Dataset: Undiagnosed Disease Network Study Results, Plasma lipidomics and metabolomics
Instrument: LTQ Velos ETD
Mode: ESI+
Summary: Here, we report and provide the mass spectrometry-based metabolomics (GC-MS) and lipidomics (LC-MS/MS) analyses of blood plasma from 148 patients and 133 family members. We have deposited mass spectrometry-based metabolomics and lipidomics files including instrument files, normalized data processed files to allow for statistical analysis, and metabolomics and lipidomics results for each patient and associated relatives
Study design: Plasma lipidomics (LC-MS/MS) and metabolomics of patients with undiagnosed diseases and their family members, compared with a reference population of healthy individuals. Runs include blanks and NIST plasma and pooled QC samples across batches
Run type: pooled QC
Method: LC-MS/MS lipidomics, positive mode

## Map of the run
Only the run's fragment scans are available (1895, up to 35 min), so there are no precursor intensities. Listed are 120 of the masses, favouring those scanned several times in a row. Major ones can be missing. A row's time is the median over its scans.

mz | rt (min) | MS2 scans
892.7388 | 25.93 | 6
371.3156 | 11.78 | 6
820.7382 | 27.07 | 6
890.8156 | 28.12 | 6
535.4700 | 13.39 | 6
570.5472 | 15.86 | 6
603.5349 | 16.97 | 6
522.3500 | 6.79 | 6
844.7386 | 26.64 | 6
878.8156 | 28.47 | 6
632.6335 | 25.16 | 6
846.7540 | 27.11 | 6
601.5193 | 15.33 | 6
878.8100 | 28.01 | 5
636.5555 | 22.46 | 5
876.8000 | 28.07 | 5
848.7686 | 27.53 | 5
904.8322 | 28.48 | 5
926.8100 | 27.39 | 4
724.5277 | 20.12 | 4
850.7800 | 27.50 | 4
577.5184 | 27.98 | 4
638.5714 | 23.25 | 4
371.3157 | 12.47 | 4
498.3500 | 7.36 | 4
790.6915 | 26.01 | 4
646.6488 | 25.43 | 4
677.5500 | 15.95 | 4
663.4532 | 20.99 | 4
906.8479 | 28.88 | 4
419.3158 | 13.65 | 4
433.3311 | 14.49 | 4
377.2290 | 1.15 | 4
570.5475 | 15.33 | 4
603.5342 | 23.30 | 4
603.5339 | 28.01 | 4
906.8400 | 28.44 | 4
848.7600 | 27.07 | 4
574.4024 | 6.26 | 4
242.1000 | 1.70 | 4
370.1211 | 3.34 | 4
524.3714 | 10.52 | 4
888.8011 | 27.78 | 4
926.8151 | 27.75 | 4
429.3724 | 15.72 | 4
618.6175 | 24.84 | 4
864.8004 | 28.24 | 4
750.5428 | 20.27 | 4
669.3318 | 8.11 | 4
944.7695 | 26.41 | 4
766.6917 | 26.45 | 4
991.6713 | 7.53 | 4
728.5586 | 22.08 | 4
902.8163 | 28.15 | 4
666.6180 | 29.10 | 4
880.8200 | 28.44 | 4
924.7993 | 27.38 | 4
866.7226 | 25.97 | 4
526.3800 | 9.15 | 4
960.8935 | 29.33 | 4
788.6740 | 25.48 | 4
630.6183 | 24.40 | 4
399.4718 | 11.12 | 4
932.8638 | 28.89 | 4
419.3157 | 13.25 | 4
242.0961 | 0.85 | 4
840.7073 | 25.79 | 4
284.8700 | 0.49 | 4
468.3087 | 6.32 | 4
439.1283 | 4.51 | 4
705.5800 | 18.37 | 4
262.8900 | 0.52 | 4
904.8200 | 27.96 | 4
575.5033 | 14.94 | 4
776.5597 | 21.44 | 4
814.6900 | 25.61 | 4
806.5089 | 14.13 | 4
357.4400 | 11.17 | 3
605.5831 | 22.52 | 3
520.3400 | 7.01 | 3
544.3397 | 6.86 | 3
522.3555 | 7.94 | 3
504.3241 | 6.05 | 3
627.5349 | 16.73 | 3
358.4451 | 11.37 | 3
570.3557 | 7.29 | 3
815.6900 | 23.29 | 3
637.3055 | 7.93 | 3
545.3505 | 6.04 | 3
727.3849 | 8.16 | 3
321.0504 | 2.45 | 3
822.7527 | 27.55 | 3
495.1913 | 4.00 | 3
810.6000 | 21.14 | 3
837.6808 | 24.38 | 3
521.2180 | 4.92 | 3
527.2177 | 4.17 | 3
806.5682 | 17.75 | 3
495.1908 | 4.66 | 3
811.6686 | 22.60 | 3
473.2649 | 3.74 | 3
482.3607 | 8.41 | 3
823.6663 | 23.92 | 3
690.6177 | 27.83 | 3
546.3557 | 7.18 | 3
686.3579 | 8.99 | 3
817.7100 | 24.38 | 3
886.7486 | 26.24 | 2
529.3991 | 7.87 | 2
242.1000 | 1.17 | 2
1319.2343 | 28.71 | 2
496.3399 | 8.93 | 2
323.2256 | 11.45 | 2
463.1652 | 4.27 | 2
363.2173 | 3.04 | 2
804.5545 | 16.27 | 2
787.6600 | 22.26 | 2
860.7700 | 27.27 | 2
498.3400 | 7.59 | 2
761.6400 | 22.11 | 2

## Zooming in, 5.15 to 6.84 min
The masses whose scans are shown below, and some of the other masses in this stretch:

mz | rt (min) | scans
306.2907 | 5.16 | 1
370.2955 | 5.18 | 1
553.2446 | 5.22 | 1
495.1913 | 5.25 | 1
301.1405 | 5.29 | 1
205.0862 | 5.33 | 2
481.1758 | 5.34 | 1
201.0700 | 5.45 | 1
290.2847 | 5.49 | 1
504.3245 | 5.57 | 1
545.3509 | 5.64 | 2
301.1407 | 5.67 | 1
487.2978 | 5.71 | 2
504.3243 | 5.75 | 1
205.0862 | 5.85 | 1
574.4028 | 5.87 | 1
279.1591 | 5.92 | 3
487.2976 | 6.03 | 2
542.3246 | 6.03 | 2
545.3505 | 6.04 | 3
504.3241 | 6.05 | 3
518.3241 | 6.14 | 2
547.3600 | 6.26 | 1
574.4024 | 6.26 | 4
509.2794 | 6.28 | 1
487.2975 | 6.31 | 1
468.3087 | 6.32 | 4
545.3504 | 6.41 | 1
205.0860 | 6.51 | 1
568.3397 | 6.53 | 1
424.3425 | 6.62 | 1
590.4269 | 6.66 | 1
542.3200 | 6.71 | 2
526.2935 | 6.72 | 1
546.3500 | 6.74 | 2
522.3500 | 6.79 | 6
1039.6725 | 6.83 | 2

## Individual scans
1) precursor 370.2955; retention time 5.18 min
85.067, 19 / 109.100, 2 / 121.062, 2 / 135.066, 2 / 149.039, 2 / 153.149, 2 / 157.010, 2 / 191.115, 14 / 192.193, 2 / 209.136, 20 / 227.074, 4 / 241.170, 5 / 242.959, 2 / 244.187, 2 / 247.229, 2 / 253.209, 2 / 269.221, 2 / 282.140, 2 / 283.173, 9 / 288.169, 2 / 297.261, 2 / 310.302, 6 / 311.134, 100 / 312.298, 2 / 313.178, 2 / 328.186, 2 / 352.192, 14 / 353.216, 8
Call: The ion is C21H40NO4+. A better scan would help confirm this. Much of the strong signal is not assigned to this ion.

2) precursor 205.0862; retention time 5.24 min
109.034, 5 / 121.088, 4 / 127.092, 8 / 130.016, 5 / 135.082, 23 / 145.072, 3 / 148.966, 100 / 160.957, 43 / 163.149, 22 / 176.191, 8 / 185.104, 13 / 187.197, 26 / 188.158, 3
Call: Ion formula probably C12H13O3+. A better scan would help confirm this. Much of the strong signal is not assigned to this ion.

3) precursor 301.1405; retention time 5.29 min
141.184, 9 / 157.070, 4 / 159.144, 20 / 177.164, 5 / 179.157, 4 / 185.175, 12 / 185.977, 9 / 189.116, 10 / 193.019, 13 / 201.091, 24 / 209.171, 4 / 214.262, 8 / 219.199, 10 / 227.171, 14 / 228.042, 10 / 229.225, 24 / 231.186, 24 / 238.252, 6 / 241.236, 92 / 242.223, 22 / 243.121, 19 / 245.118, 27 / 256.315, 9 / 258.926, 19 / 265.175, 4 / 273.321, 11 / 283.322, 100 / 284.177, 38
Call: The ion is C16H22NaO4+. This ion alone may not settle the call. Much of the strong signal is not assigned to this ion.

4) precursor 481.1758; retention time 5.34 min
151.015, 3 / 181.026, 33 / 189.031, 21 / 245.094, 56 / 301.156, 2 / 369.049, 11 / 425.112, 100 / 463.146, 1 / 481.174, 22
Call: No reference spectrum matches. Formula candidates: C20H35O9P2+ 0.15. Neutral losses: C4H8 to 425.112.

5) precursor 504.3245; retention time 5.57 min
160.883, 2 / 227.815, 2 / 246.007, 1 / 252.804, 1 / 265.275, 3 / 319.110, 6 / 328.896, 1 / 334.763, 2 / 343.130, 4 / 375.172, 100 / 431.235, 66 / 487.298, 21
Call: Ion formula probably C29H47NO4P+. (p = 0.59).
Assigned peaks:
- 319.110 = C17H20O4P+ (loss of C12H27N)
- 375.172 = C21H28O4P+ (loss of C8H19N)
- 431.235 = C25H36O4P+ (loss of C4H11N)
- 487.298 = C29H44O4P+ (loss of NH3)
Candidates for C29H43O4P [M+NH4]+, with the chance of each:
- CC(C)(C)c1cc2c(c(C(C)(C)C)c1)OP(=O)(O)Oc1c(cc(C(C)(C)C)cc1C(C)(C)C)C2: 47%
- other: 53%

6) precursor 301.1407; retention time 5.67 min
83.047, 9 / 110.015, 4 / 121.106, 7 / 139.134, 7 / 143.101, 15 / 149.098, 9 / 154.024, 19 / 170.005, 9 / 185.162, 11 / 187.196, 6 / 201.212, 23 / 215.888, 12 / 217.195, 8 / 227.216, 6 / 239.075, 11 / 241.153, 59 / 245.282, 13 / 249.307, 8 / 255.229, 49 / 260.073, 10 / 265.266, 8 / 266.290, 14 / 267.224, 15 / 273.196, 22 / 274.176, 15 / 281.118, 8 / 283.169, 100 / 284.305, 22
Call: The ion is C16H22NaO4+. This ion alone may not settle the call. Much of the strong signal is not assigned to this ion.

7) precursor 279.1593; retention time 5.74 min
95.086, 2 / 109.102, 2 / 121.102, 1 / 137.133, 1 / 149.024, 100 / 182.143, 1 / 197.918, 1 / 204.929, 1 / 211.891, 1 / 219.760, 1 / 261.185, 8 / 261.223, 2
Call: [M+H]+ of C16H22O4; a weak lead is Dibutyl phthalate, CCCCOC(=O)c1ccccc1C(=O)OCCCC or something close to it. (p = 0.51).
Assigned peaks:
- 149.024 = C8H5O3+ (loss of C8H18O)

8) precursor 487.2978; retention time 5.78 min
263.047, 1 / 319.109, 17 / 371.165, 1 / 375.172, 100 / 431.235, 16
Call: Tentatively CC(C)(C)c1cc2c(c(C(C)(C)C)c1)OP(=O)(O)Oc1c(cc(C(C)(C)C)cc1C(C)(C)C)C2 (C29H43O4P, [M+H]+). (p = 0.53).
Assigned peaks:
- 319.109 = C17H20O4P+ (loss of C12H24)
- 375.172 = C21H28O4P+ (loss of C8H16)
- 431.235 = C25H36O4P+ (loss of C4H8)
Candidates for C29H43O4P [M+H]+, with the chance of each:
- CC(C)(C)c1cc2c(c(C(C)(C)C)c1)OP(=O)(O)Oc1c(cc(C(C)(C)C)cc1C(C)(C)C)C2: 53%
- CC(C)(C)c1ccc2c(C(C)(C)C)c1Cc1c(C(C)(C)C)ccc(c1C(C)(C)C)OP(=O)(O)O2: 4%
- COP1(=O)Oc2c(cc(C(C)(C)C)cc2C(C)(C)C)-c2cc(C(C)(C)C)cc(C(C)(C)C)c2O1: 4%
- CC(C)(C)c1cc2c(c(C(C)(C)C)c1)Cc1c(cc(C(C)(C)C)cc1C(C)(C)C)OP(=O)(O)O2: 4%
- other: 35%

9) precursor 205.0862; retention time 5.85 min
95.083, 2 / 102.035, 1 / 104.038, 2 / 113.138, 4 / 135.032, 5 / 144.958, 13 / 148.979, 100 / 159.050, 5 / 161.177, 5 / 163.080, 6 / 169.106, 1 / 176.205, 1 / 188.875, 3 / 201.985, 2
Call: Ion formula probably C12H13O3+. A better scan would help confirm this. Much of the strong signal is not assigned to this ion.

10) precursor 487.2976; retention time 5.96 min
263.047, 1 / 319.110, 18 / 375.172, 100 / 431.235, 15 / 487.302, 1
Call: Tentatively CC(C)(C)c1cc2c(c(C(C)(C)C)c1)OP(=O)(O)Oc1c(cc(C(C)(C)C)cc1C(C)(C)C)C2 (C29H43O4P, [M+H]+). (p = 0.54). Likely class: Organic phosphoric acids and derivatives.
Assigned peaks:
- 319.110 = C17H20O4P+ (loss of C12H24)
- 375.172 = C21H28O4P+ (loss of C8H16)
- 431.235 = C25H36O4P+ (loss of C4H8)
- 487.302 = precursor
Candidates for C29H43O4P [M+H]+, with the chance of each:
- CC(C)(C)c1cc2c(c(C(C)(C)C)c1)OP(=O)(O)Oc1c(cc(C(C)(C)C)cc1C(C)(C)C)C2: 54%
- CC(C)(C)c1ccc2c(C(C)(C)C)c1Cc1c(C(C)(C)C)ccc(c1C(C)(C)C)OP(=O)(O)O2: 4%
- COP1(=O)Oc2c(cc(C(C)(C)C)cc2C(C)(C)C)-c2cc(C(C)(C)C)cc(C(C)(C)C)c2O1: 4%
- CC(C)(C)c1cc2c(c(C(C)(C)C)c1)Cc1c(cc(C(C)(C)C)cc1C(C)(C)C)OP(=O)(O)O2: 4%
- other: 34%

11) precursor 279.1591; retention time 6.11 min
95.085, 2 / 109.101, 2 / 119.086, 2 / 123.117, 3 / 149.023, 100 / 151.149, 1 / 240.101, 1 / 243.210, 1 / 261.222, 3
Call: [M+H]+ of C16H22O4; a weak lead is Dibutyl phthalate, CCCCOC(=O)c1ccccc1C(=O)OCCCC or something close to it. (p = 0.52). Likely class: Benzene and substituted derivatives.
Assigned peaks:
- 149.023 = C8H5O3+ (loss of C8H18O)

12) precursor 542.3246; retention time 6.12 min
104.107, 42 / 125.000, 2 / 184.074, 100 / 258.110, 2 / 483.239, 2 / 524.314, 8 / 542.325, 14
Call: Level 3: LPC 20:5 | C28H48NO7P | [M+H]+.
Assigned peaks:
- 104.107 = C5H14NO+
- 184.074 = C5H15NO4P+
- 524.314 = C28H47NO6P+ (loss of H2O)
- 542.325 = precursor

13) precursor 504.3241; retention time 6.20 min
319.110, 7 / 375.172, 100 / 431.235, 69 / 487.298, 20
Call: This mass peaks at the same time as that of scan 10, and together they fit one molecule, C29H43O4P, as [M+H]+ there and [M+NH4]+ here. That would make the ion C29H47NO4P+.
Assigned peaks:
- 319.110 = C17H20O4P+ (loss of C12H27N)
- 375.172 = C21H28O4P+ (loss of C8H19N)
- 431.235 = C25H36O4P+ (loss of C4H11N)
- 487.298 = C29H44O4P+ (loss of NH3)
Candidates for C29H43O4P [M+NH4]+, with the chance of each:
- CC(C)(C)c1cc2c(c(C(C)(C)C)c1)OP(=O)(O)Oc1c(cc(C(C)(C)C)cc1C(C)(C)C)C2: 47%
- other: 53%

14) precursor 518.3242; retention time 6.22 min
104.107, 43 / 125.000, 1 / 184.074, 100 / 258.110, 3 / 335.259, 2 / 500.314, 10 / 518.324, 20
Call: LPC 18:3, C26H48NO7P, [M+H]+; lysophosphatidylcholine by its class-specific fragments. Double-bond position and branching are not determined.
Assigned peaks:
- 104.107 = C5H14NO+
- 184.074 = C5H15NO4P+
- 500.314 = C26H47NO6P+ (loss of H2O)
- 518.324 = precursor

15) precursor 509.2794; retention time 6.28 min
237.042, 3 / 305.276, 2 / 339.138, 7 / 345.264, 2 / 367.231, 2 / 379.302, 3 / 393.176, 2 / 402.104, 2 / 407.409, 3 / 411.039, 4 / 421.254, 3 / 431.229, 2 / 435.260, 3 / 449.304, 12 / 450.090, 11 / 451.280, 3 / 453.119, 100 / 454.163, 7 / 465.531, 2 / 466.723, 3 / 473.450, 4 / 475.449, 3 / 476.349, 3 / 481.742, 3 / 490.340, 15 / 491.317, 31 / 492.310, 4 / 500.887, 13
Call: Ion formula probably C29H43NaO4P+. This ion alone may not settle the call. Much of the strong signal is not assigned to this ion.

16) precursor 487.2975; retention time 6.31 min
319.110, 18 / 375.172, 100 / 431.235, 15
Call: Tentatively CC(C)(C)c1cc2c(c(C(C)(C)C)c1)OP(=O)(O)Oc1c(cc(C(C)(C)C)cc1C(C)(C)C)C2 (C29H43O4P, [M+H]+). (p = 0.53).
Assigned peaks:
- 319.110 = C17H20O4P+ (loss of C12H24)
- 375.172 = C21H28O4P+ (loss of C8H16)
- 431.235 = C25H36O4P+ (loss of C4H8)
Candidates for C29H43O4P [M+H]+, with the chance of each:
- CC(C)(C)c1cc2c(c(C(C)(C)C)c1)OP(=O)(O)Oc1c(cc(C(C)(C)C)cc1C(C)(C)C)C2: 53%
- CC(C)(C)c1ccc2c(C(C)(C)C)c1Cc1c(C(C)(C)C)ccc(c1C(C)(C)C)OP(=O)(O)O2: 4%
- COP1(=O)Oc2c(cc(C(C)(C)C)cc2C(C)(C)C)-c2cc(C(C)(C)C)cc(C(C)(C)C)c2O1: 4%
- CC(C)(C)c1cc2c(c(C(C)(C)C)c1)Cc1c(cc(C(C)(C)C)cc1C(C)(C)C)OP(=O)(O)O2: 4%
- other: 35%

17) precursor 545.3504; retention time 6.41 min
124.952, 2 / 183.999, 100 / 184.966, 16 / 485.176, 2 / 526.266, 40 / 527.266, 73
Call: Ion formula probably C31H50N2O4P+. This ion alone may not settle the call. Much of the strong signal is not assigned to this ion.

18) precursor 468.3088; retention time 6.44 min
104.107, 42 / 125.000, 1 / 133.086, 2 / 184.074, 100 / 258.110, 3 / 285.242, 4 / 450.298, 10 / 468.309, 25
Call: Lipid: LPC 14:0 (C22H46NO7P, [M+H]+).
Assigned peaks:
- 104.107 = C5H14NO+
- 184.074 = C5H15NO4P+
- 450.298 = C22H45NO6P+ (loss of H2O)
- 468.309 = precursor

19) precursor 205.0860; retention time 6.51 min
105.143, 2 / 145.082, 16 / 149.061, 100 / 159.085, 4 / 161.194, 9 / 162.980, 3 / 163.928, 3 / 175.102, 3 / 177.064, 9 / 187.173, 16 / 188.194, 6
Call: The ion is C12H13O3+. A better scan would help confirm this.

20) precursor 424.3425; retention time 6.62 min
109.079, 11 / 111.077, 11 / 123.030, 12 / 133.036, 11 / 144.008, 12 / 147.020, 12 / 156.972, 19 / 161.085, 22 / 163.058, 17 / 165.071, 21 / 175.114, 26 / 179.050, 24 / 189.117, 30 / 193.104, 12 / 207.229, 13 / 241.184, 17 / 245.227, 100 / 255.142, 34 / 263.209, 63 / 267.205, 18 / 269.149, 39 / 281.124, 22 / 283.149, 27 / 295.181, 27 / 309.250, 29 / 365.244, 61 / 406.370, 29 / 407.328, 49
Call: Ion formula probably C25H46NO4+. A better scan would help confirm this. Much of the strong signal is not assigned to this ion.

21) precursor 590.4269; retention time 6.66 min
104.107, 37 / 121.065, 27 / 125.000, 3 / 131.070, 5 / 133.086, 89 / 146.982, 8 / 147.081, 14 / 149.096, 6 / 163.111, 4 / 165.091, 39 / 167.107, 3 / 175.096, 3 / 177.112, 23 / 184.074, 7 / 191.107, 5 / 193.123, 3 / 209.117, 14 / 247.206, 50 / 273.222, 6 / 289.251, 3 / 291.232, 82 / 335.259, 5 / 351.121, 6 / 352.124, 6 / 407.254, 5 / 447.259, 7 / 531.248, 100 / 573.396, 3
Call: The ion is C31H60NO9+. (p = 0.98).
Assigned peaks:
- 121.065 = C8H9O+
- 131.070 = C6H11O3+
- 147.081 = C10H11O+
- 149.096 = C10H13O+
- 165.091 = C10H13O2+
- 191.107 = C12H15O2+
- 209.117 = C12H17O3+
- 247.206 = C17H27O+
- 273.222 = C19H29O+
- 291.232 = C19H31O2+
- 447.259 = C22H39O9+ (loss of C9H21N)

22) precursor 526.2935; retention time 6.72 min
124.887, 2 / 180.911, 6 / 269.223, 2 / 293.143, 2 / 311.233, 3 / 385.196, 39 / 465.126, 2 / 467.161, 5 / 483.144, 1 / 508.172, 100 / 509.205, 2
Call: Ion formula probably C30H36N7O2+. A better scan would help confirm this. Much of the strong signal is not assigned to this ion.

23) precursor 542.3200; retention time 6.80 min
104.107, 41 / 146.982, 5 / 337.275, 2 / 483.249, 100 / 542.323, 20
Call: C26H50NNaO7P+; most likely C26H50NO7P as [M+Na]+. No structure assigned. (p = 0.99). Likely class: Glycerophospholipids.
Assigned peaks:
- 104.107 = C5H14NO+
- 146.982 = C2H5NaO4P+
- 483.249 = C23H41NaO7P+ (loss of C3H9N)
- 542.323 = precursor

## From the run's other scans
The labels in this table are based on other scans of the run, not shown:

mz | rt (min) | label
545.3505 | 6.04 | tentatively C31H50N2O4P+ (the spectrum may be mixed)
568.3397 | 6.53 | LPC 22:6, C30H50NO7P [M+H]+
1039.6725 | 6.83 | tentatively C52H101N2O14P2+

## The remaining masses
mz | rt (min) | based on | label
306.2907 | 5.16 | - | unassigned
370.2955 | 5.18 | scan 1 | probably C21H40NO4+ (the spectrum may be mixed)
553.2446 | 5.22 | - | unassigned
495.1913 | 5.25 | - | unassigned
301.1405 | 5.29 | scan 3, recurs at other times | probably C16H22NaO4+ (the spectrum may be mixed) (perhaps background, or a peak's tail)
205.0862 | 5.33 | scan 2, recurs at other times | tentatively C12H13O3+ (the spectrum may be mixed) (perhaps background, or a peak's tail)
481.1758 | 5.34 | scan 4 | unassigned
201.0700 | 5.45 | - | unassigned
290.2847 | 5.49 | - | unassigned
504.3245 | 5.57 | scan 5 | tentatively C29H47NO4P+
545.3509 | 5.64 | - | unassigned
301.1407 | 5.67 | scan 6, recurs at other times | probably C16H22NaO4+ (the spectrum may be mixed) (perhaps background, or a peak's tail)
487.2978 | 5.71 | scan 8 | tentatively CC(C)(C)c1cc2c(c(C(C)(C)C)c1)OP(=O)(O)Oc1c(cc(C(C)(C)C)cc1C(C)(C)C)C2, C29H43O4P [M+H]+, usually a lab contaminant
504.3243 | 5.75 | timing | probably [M+NH4]+ of the molecule that gives 487.2978 (C29H43O4P), usually a lab contaminant
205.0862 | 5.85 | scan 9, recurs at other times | tentatively C12H13O3+ (the spectrum may be mixed) (perhaps background, or a peak's tail)
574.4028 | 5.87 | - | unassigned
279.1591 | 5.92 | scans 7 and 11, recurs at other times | tentatively Dibutyl phthalate or an isomer, C16H22O4 [M+H]+, usually a lab contaminant (perhaps background, or a peak's tail)
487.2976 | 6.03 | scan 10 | tentatively CC(C)(C)c1cc2c(c(C(C)(C)C)c1)OP(=O)(O)Oc1c(cc(C(C)(C)C)cc1C(C)(C)C)C2, C29H43O4P [M+H]+, usually a lab contaminant
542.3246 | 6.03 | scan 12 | LPC 20:5, C28H48NO7P [M+H]+
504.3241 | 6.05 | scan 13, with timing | probably [M+NH4]+ of the molecule that gives 487.2976 (C29H43O4P), usually a lab contaminant
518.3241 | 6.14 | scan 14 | LPC 18:3, C26H48NO7P [M+H]+
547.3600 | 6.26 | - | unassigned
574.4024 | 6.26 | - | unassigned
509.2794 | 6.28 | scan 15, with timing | probably [M+Na]+ of the molecule that gives 487.2975 (C29H43O4P), usually a lab contaminant
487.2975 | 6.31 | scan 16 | tentatively CC(C)(C)c1cc2c(c(C(C)(C)C)c1)OP(=O)(O)Oc1c(cc(C(C)(C)C)cc1C(C)(C)C)C2, C29H43O4P [M+H]+, usually a lab contaminant
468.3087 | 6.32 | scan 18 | LPC 14:0, C22H46NO7P [M+H]+
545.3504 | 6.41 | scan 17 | tentatively C31H50N2O4P+ (the spectrum may be mixed)
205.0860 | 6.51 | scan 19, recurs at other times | probably C12H13O3+ (perhaps background, or a peak's tail)
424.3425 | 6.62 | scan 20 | tentatively C25H46NO4+ (the spectrum may be mixed)
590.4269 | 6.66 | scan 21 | C31H60NO9+
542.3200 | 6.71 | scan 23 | probably C26H50NO7P [M+Na]+
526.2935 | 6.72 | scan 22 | tentatively C30H36N7O2+ (the spectrum may be mixed)
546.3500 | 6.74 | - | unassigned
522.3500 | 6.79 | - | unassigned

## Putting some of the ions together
- At 5.71 min, 2 masses probably come from one molecule, tentatively CC(C)(C)c1cc2c(c(C(C)(C)C)c1)OP(=O)(O)Oc1c(cc(C(C)(C)C)cc1C(C)(C)C)C2 (C29H43O4P), usually a lab contaminant: 487.2978 [M+H]+ and 504.3243 [M+NH4]+.
- At 6.03 min, 2 masses probably come from one molecule, tentatively CC(C)(C)c1cc2c(c(C(C)(C)C)c1)OP(=O)(O)Oc1c(cc(C(C)(C)C)cc1C(C)(C)C)C2 (C29H43O4P), usually a lab contaminant: 487.2976 [M+H]+ and 504.3241 [M+NH4]+.
- At 6.31 min, 2 masses probably come from one molecule, tentatively CC(C)(C)c1cc2c(c(C(C)(C)C)c1)OP(=O)(O)Oc1c(cc(C(C)(C)C)cc1C(C)(C)C)C2 (C29H43O4P), usually a lab contaminant: 487.2975 [M+H]+ and 509.2794 [M+Na]+.